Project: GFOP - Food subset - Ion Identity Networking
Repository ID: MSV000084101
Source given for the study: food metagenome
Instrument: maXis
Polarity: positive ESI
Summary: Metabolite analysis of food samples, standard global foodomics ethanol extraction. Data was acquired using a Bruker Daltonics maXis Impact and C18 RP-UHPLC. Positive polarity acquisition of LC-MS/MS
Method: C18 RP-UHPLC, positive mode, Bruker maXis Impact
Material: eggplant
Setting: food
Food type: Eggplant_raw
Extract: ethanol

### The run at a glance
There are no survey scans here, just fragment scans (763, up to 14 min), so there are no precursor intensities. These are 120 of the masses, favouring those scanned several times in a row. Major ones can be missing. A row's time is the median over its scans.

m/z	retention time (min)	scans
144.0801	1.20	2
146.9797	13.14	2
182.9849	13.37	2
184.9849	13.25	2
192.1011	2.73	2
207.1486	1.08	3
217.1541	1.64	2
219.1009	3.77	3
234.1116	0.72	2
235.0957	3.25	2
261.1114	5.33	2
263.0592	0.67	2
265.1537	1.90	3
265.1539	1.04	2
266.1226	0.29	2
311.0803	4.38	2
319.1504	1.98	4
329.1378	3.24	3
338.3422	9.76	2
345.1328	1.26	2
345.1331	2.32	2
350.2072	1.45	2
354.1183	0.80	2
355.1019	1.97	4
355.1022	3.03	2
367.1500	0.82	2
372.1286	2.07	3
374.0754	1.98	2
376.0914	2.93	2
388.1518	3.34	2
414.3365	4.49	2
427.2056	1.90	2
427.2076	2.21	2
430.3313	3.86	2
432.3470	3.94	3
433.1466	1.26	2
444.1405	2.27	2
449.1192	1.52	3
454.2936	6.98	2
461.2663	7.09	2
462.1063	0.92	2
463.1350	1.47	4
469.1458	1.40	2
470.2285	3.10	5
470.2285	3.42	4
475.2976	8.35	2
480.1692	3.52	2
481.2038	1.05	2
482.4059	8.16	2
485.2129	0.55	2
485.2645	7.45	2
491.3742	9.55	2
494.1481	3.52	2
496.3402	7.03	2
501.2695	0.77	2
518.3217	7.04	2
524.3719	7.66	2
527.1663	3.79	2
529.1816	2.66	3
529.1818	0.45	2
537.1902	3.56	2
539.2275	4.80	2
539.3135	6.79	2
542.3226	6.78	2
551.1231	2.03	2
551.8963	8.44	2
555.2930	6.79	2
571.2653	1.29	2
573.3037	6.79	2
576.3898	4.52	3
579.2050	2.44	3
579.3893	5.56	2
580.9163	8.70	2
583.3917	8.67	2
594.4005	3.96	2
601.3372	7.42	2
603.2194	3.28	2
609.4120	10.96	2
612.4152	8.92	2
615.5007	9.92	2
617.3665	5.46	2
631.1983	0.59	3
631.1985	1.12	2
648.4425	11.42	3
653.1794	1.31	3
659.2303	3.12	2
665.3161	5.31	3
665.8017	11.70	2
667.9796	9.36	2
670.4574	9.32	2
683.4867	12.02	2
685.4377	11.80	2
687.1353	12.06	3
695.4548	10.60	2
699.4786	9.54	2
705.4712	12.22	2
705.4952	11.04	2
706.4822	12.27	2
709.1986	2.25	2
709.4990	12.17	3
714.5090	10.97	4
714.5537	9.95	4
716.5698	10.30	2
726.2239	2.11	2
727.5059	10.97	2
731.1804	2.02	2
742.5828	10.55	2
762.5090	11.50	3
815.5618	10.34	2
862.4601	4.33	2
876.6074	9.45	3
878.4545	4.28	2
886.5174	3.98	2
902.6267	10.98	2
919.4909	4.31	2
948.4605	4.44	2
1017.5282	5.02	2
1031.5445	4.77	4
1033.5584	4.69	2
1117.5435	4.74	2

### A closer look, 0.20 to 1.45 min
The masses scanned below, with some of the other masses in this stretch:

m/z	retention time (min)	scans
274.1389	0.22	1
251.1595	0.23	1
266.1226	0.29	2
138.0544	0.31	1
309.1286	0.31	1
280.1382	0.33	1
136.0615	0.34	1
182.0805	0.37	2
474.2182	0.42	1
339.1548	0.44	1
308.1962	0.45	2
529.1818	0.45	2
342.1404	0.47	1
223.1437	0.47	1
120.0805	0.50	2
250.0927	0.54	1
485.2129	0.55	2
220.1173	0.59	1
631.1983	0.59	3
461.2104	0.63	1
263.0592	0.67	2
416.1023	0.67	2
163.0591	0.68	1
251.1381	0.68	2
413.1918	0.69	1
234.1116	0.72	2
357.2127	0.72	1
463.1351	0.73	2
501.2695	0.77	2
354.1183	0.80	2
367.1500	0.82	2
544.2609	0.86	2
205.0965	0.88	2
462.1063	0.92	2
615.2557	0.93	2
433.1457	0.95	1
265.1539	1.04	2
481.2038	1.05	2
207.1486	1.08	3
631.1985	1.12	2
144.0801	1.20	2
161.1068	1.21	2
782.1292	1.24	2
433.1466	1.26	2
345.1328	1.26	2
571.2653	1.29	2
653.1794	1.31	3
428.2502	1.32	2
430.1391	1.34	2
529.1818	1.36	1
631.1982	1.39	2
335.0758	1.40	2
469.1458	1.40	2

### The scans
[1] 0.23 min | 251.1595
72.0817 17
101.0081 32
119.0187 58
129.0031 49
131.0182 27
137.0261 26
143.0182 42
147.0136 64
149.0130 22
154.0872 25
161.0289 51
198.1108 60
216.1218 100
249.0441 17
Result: Ion formula C10H23N2O5+; adduct and structure open. A better scan would help confirm this. Some main peaks are unassigned, so the spectrum may be mixed.

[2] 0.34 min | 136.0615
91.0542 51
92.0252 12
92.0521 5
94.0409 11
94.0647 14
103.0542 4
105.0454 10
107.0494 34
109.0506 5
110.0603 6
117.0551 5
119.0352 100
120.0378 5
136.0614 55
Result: Ion formula C5H6N5+; adduct and structure open. Estimated probability 0.98. Likely class: Imidazopyrimidines. A better scan would help confirm this.
Fragment ions: 92.0252 C4H2N3+ loss of CH4N2; 94.0409 C4H4N3+ loss of CH2N2; 109.0506 C4H5N4+ loss of HCN; 119.0352 C5H3N4+ loss of NH3; 136.0614 C5H6N5+ (precursor)

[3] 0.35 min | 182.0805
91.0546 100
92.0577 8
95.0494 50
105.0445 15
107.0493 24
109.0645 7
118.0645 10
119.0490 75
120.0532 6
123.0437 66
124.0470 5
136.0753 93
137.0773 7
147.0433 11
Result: [M+H]+ of Tyrosine (C9H11NO3); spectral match. NC(Cc1ccc(O)cc1)C(=O)O.
Fragment ions: 91.0546 C7H7+ benzyl/tropylium; 95.0494 C6H7O+ (*c1ccc(O)cc1); 107.0493 C7H7O+ hydroxybenzyl; 109.0645 C7H9O+ (*Cc1ccc(O)cc1); 118.0645 C8H8N+ loss of CH2O2 + H2O; 119.0490 C8H7O+ loss of CH5NO2; 123.0437 C7H7O2+ loss of C2H5NO; 136.0753 C8H10NO+ tyrosine immonium; 147.0433 C9H7O2+ loss of H2O + NH3

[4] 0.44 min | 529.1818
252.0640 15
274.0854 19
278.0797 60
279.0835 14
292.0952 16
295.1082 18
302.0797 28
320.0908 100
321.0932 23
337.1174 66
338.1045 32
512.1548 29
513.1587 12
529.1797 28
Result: Ranked ion formulas (unconfirmed): C26H29N2O10+, score 0.41. Precursor loses NH3 to 512.1548.

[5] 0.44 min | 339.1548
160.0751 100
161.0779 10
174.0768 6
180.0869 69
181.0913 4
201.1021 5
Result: Ion formula probably C16H23N2O6+. This ion alone may not settle the call. Estimated probability 0.61.
Fragment ions: 160.0751 C10H10NO+; 174.0768 C7H12NO4+; 180.0869 C6H14NO5+; 201.1021 C12H13N2O+

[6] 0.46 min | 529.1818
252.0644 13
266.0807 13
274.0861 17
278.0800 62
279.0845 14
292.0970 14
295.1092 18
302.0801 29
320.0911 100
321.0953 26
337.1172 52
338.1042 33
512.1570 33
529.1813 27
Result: Ranked ion formulas (unconfirmed): C26H29N2O10+, score 0.57. Assuming C26H29N2O10+: fragment formulas: 512.1570 C26H26NO10+, 337.1172 C19H17N2O4+, 320.0911 C19H14NO4+, 302.0801 C19H12NO3+, 295.1092 C17H15N2O3+, 292.0970 C18H14NO3+, 278.0800 C17H12NO3+, 274.0861 C18H12NO2+, 266.0807 C16H12NO3+, 252.0644 C15H10NO3+. Precursor loses NH3 to 512.1570.

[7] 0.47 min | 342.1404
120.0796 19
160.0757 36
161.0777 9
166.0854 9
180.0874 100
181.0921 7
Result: Precursor loses C6H10O5 to 180.0874.

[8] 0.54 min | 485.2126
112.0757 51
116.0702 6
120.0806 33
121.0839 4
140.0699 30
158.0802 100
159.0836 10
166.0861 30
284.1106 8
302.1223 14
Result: Ranked ion formulas (unconfirmed): C22H33N2O10+, score 0.10. Small ions: 116.0702 C5H10NO2+.

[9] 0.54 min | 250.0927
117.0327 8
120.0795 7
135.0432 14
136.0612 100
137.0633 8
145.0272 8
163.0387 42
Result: No annotation.

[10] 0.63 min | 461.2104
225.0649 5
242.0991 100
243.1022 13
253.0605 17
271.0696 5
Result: [2M+Na]+ of C9H17NO5, probably pantothenic acid, CC(C)(CO)C(O)C(=O)NCCC(=O)O. Estimated probability 0.88. Likely class: Organooxygen compounds. This ion alone may not settle the call.

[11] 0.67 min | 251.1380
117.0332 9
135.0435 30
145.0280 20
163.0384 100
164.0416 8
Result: [M+H]+ of C13H18N2O3, probably Caffeoyl putrescin, NCCCCNC(=O)C=Cc1ccc(O)c(O)c1. Estimated probability 0.88. Likely class: Cinnamic acids and derivatives.
Fragment ions: 117.0332 C8H5O+; 135.0435 C8H7O2+ (*C=Cc1ccc(O)c(O)c1); 163.0384 C9H7O3+ caffeoyl acylium
Structure candidates for C13H18N2O3 [M+H]+, most likely first: 88% Caffeoyl putrescin, NCCCCNC(=O)C=Cc1ccc(O)c(O)c1; 12% not listed

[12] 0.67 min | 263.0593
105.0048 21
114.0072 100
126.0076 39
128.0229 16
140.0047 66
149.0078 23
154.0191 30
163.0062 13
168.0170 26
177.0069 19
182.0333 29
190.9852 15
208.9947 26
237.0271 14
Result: No confident match or formula.

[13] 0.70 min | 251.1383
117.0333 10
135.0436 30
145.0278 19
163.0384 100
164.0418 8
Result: [M+H]+ of C13H18N2O3, probably Caffeoyl putrescin, NCCCCNC(=O)C=Cc1ccc(O)c(O)c1. Estimated probability 0.88. Likely class: Cinnamic acids and derivatives.
Fragment ions: 117.0333 C8H5O+; 135.0436 C8H7O2+ (*C=Cc1ccc(O)c(O)c1); 163.0384 C9H7O3+ caffeoyl acylium
Structure candidates for C13H18N2O3 [M+H]+, most likely first: 88% Caffeoyl putrescin, NCCCCNC(=O)C=Cc1ccc(O)c(O)c1; 12% not listed

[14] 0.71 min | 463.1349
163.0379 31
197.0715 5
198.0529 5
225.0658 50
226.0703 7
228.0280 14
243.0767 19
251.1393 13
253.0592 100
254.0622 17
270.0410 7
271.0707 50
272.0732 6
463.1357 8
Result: Ranked ion formulas (unconfirmed): C21H23N2O10+, score 0.50.

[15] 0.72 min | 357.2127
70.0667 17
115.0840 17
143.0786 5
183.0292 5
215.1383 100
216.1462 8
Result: Tentatively CC(N)C(=O)NC(C)C(=O)N1CCCC1C(=O)NC(C(=O)O)C(C)C or a related isomer (C16H28N4O5, [M+H]+). Estimated probability 0.66. Likely class: Polypeptides.
Fragment ions: 70.0667 C4H8N+; 215.1383 C10H19N2O3+

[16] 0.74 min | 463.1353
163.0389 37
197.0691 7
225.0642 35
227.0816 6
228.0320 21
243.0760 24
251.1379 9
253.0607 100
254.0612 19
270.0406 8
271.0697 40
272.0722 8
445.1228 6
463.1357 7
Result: Ranked ion formulas (unconfirmed): C21H23N2O10+, score 0.46.

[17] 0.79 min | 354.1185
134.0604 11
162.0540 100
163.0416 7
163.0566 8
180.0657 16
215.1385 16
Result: Tentatively Nc1ccc(C=CC(=O)OC2CC(O)(C(=O)O)CC(O)C2O)cc1O or a related isomer (C16H19NO8, [M+H]+). Estimated probability 0.52. Likely class: Organooxygen compounds.
Fragment ions: 134.0604 C8H8NO+; 162.0540 C9H8NO2+; 180.0657 C9H10NO3+
Structure candidates for C16H19NO8 [M+H]+, most likely first: 28% Nc1cc(C=CC(=O)OC2CC(O)(C(=O)O)CC(O)C2O)ccc1O; 28% Nc1ccc(C=CC(=O)OC2CC(O)(C(=O)O)CC(O)C2O)cc1O; 44% not listed

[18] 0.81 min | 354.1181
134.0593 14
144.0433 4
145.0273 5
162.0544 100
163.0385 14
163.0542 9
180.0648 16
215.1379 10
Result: Tentatively Nc1ccc(C=CC(=O)OC2CC(O)(C(=O)O)CC(O)C2O)cc1O or a related isomer (C16H19NO8, [M+H]+). Estimated probability 0.52. Likely class: Organooxygen compounds.
Fragment ions: 134.0593 C8H8NO+; 144.0433 C9H6NO+; 145.0273 C9H5O2+; 162.0544 C9H8NO2+; 163.0385 C9H7O3+; 163.0542 C13H7+; 180.0648 C9H10NO3+
Structure candidates for C16H19NO8 [M+H]+, most likely first: 28% Nc1cc(C=CC(=O)OC2CC(O)(C(=O)O)CC(O)C2O)ccc1O; 28% Nc1ccc(C=CC(=O)OC2CC(O)(C(=O)O)CC(O)C2O)cc1O; 44% not listed

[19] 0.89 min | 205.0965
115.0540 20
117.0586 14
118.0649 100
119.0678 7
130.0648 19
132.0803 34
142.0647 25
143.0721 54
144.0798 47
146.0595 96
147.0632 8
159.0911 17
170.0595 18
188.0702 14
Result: Level 2: Tryptophan | C11H12N2O2 | [M+H]+ | NC(Cc1c[nH]c2ccccc12)C(=O)O.
Fragment ions: 115.0540 C9H7+ loss of C2H6N2O2; 118.0649 C8H8N+ (*c1c[nH]c2ccccc12); 130.0648 C9H8N+ indolylmethyl (quinolinium); 132.0803 C9H10N+ (*Cc1c[nH]c2ccccc12); 142.0647 C10H8N+ loss of CH5NO2; 144.0798 C10H10N+ loss of CH3NO2; 146.0595 C9H8NO+ loss of C2H5NO; 159.0911 C10H11N2+ tryptophan immonium; 170.0595 C11H8NO+ loss of H2O + NH3; 188.0702 C11H10NO2+ loss of NH3

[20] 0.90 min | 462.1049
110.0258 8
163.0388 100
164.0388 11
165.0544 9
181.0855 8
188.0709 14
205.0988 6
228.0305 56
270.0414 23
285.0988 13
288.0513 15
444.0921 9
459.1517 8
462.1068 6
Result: C18H24NO11S+; most likely C18H23NO11S as [M+H]+. No structure assigned. Estimated probability 0.90.
Fragment ions: 110.0258 C2H8NO2S+; 163.0388 C9H7O3+; 164.0388 C5H10NO3S+; 165.0544 C9H9O3+; 181.0855 C10H13O3+; 188.0709 C11H10NO2+; 205.0988 C16H13+; 270.0414 C11H12NO5S+; 288.0513 C11H14NO6S+; 444.0921 C18H22NO10S+ loss of H2O; 462.1068 C18H24NO11S+ (precursor)

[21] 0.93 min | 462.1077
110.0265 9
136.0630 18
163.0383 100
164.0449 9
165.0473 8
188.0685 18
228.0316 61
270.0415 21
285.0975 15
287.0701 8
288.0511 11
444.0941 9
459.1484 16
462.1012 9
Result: C18H24NO11S+; most likely C18H23NO11S as [M+H]+. No structure assigned. Estimated probability 0.87.
Fragment ions: 110.0265 C2H8NO2S+; 163.0383 C9H7O3+; 188.0685 C11H10NO2+; 228.0316 C9H10NO4S+; 270.0415 C11H12NO5S+; 287.0701 C16H15O3S+; 288.0511 C11H14NO6S+; 444.0941 C18H22NO10S+ loss of H2O; 462.1012 C18H24NO11S+ (precursor)

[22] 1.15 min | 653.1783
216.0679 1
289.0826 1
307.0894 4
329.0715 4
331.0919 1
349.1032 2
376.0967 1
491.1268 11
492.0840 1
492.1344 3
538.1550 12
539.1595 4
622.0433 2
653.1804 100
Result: C26H34N2NaO16+; most likely C26H34N2O16 as [M+Na]+. No structure assigned. This ion alone may not settle the call. Estimated probability 0.90.
Fragment ions: 491.1268 C20H24N2NaO11+; 653.1804 C26H34N2NaO16+ (precursor)

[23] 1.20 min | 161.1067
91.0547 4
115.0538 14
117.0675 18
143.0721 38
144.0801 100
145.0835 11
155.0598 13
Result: [M+H]+ of C10H12N2, probably Tryptamine, NCCc1c[nH]c2ccccc12. A better scan would help confirm this. Estimated probability 0.77.
Fragment ions: 91.0547 C7H7+ loss of C3H6N2; 115.0538 C9H7+ loss of CH6N2; 144.0801 C10H10N+ loss of NH3
Structure candidates for C10H12N2 [M+H]+, most likely first: 77% Tryptamine, NCCc1c[nH]c2ccccc12; 23% not listed

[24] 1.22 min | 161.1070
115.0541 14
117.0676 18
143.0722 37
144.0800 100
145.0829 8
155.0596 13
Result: [M+H]+ of C10H12N2, probably Tryptamine, NCCc1c[nH]c2ccccc12. Estimated probability 0.83. Likely class: Indoles and derivatives.
Fragment ions: 115.0541 C9H7+ loss of CH6N2; 144.0800 C10H10N+ loss of NH3
Structure candidates for C10H12N2 [M+H]+, most likely first: 83% Tryptamine, NCCc1c[nH]c2ccccc12; 17% not listed

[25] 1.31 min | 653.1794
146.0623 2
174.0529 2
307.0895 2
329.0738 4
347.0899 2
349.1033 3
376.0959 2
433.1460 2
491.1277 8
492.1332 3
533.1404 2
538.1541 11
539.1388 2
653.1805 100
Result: C26H34N2NaO16+; most likely C26H34N2O16 as [M+Na]+. No structure assigned. This ion alone may not settle the call. Estimated probability 0.89.
Fragment ions: 329.0738 C14H14N2NaO6+; 653.1805 C26H34N2NaO16+ (precursor)

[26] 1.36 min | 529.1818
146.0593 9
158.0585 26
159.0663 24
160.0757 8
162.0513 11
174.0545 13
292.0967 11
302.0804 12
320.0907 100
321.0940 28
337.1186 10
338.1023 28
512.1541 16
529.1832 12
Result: Ranked ion formulas (unconfirmed): C26H29N2O10+, score 0.43. Precursor loses NH3 to 512.1541.

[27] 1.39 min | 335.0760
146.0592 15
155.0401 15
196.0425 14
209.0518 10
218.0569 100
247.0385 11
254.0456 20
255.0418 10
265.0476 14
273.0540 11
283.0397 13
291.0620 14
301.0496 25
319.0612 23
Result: Ranked ion formulas (unconfirmed): C9H21ClN2O7P+, score 0.19.

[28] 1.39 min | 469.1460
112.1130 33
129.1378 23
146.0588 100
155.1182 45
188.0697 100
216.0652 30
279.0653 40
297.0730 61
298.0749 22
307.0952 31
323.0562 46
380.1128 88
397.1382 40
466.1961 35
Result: Ranked ion formulas (unconfirmed): C20H25N2O11+, score 0.14. Precursor loses C6H10O5 to 307.0952. Small ions: 129.1378 C7H17N2+, 112.1130 C7H14N+.

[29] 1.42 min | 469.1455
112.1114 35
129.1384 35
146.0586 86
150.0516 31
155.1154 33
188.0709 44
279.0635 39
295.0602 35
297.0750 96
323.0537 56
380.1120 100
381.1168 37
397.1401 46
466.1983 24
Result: Ranked ion formulas (unconfirmed): C20H25N2O11+, score 0.20. Small ions: 129.1384 C7H17N2+, 112.1114 C7H14N+.

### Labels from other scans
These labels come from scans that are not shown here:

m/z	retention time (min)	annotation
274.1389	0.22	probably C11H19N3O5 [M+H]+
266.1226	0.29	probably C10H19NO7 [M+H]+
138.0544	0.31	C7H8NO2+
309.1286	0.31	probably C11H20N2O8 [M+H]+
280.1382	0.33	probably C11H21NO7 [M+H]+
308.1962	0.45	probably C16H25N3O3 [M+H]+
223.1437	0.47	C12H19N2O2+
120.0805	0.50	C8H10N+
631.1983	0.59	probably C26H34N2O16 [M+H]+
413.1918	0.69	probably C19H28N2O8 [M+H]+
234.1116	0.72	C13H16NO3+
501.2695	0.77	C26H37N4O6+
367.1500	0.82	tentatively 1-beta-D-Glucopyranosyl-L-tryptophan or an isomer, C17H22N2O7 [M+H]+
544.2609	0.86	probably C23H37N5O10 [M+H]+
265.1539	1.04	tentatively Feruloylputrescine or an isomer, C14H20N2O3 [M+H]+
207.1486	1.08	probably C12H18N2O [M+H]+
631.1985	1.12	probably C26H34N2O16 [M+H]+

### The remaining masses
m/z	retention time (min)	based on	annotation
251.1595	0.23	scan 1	probably C10H23N2O5+ (the spectrum may be mixed)
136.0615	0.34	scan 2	probably C5H6N5+
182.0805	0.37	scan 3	putatively Tyrosine, C9H11NO3 [M+H]+
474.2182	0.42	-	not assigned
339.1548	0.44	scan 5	tentatively C16H23N2O6+
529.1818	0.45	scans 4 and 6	not assigned
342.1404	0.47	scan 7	not assigned
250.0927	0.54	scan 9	not assigned
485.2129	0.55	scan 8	not assigned
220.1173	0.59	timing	probably [M+H]+ of the molecule that gives 461.2104 (likely pantothenic acid)
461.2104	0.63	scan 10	likely pantothenic acid, C9H17NO5 [2M+Na]+
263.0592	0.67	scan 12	not assigned
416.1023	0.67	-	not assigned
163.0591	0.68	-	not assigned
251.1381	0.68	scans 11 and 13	likely Caffeoyl putrescin, C13H18N2O3 [M+H]+
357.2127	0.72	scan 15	tentatively CC(N)C(=O)NC(C)C(=O)N1CCCC1C(=O)NC(C(=O)O)C(C)C or an isomer, C16H28N4O5 [M+H]+
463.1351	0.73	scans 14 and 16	not assigned
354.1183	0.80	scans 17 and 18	tentatively Nc1ccc(C=CC(=O)OC2CC(O)(C(=O)O)CC(O)C2O)cc1O or an isomer, C16H19NO8 [M+H]+
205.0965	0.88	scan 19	putatively Tryptophan, C11H12N2O2 [M+H]+
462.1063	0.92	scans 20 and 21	probably C18H23NO11S [M+H]+
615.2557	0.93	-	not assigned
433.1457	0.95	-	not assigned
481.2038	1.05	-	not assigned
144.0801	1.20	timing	probably [M+H-NH3]+ of the molecule that gives 161.1068 (likely Tryptamine)
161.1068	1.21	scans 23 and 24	likely Tryptamine, C10H12N2 [M+H]+
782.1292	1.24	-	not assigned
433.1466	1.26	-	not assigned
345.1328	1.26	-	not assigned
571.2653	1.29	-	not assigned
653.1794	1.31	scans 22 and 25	probably C26H34N2O16 [M+Na]+
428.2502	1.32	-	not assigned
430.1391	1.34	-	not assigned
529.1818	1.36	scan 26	not assigned
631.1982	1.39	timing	probably [M+H]+ of the molecule that gives 653.1794 (C26H34N2O16)
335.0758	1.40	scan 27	not assigned
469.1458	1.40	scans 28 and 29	not assigned

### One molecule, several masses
- At 0.63 min, 2 masses probably come from one molecule, likely pantothenic acid (C9H17NO5): 461.2104 [2M+Na]+ and 220.1173 [M+H]+.
- At 1.21 min, 2 masses probably come from one molecule, likely Tryptamine (C10H12N2): 161.1068 [M+H]+ and 144.0801 [M+H-NH3]+.
- At 1.31 min, 2 masses probably come from one molecule, C26H34N2O16: 653.1794 [M+Na]+ and 631.1982 [M+H]+.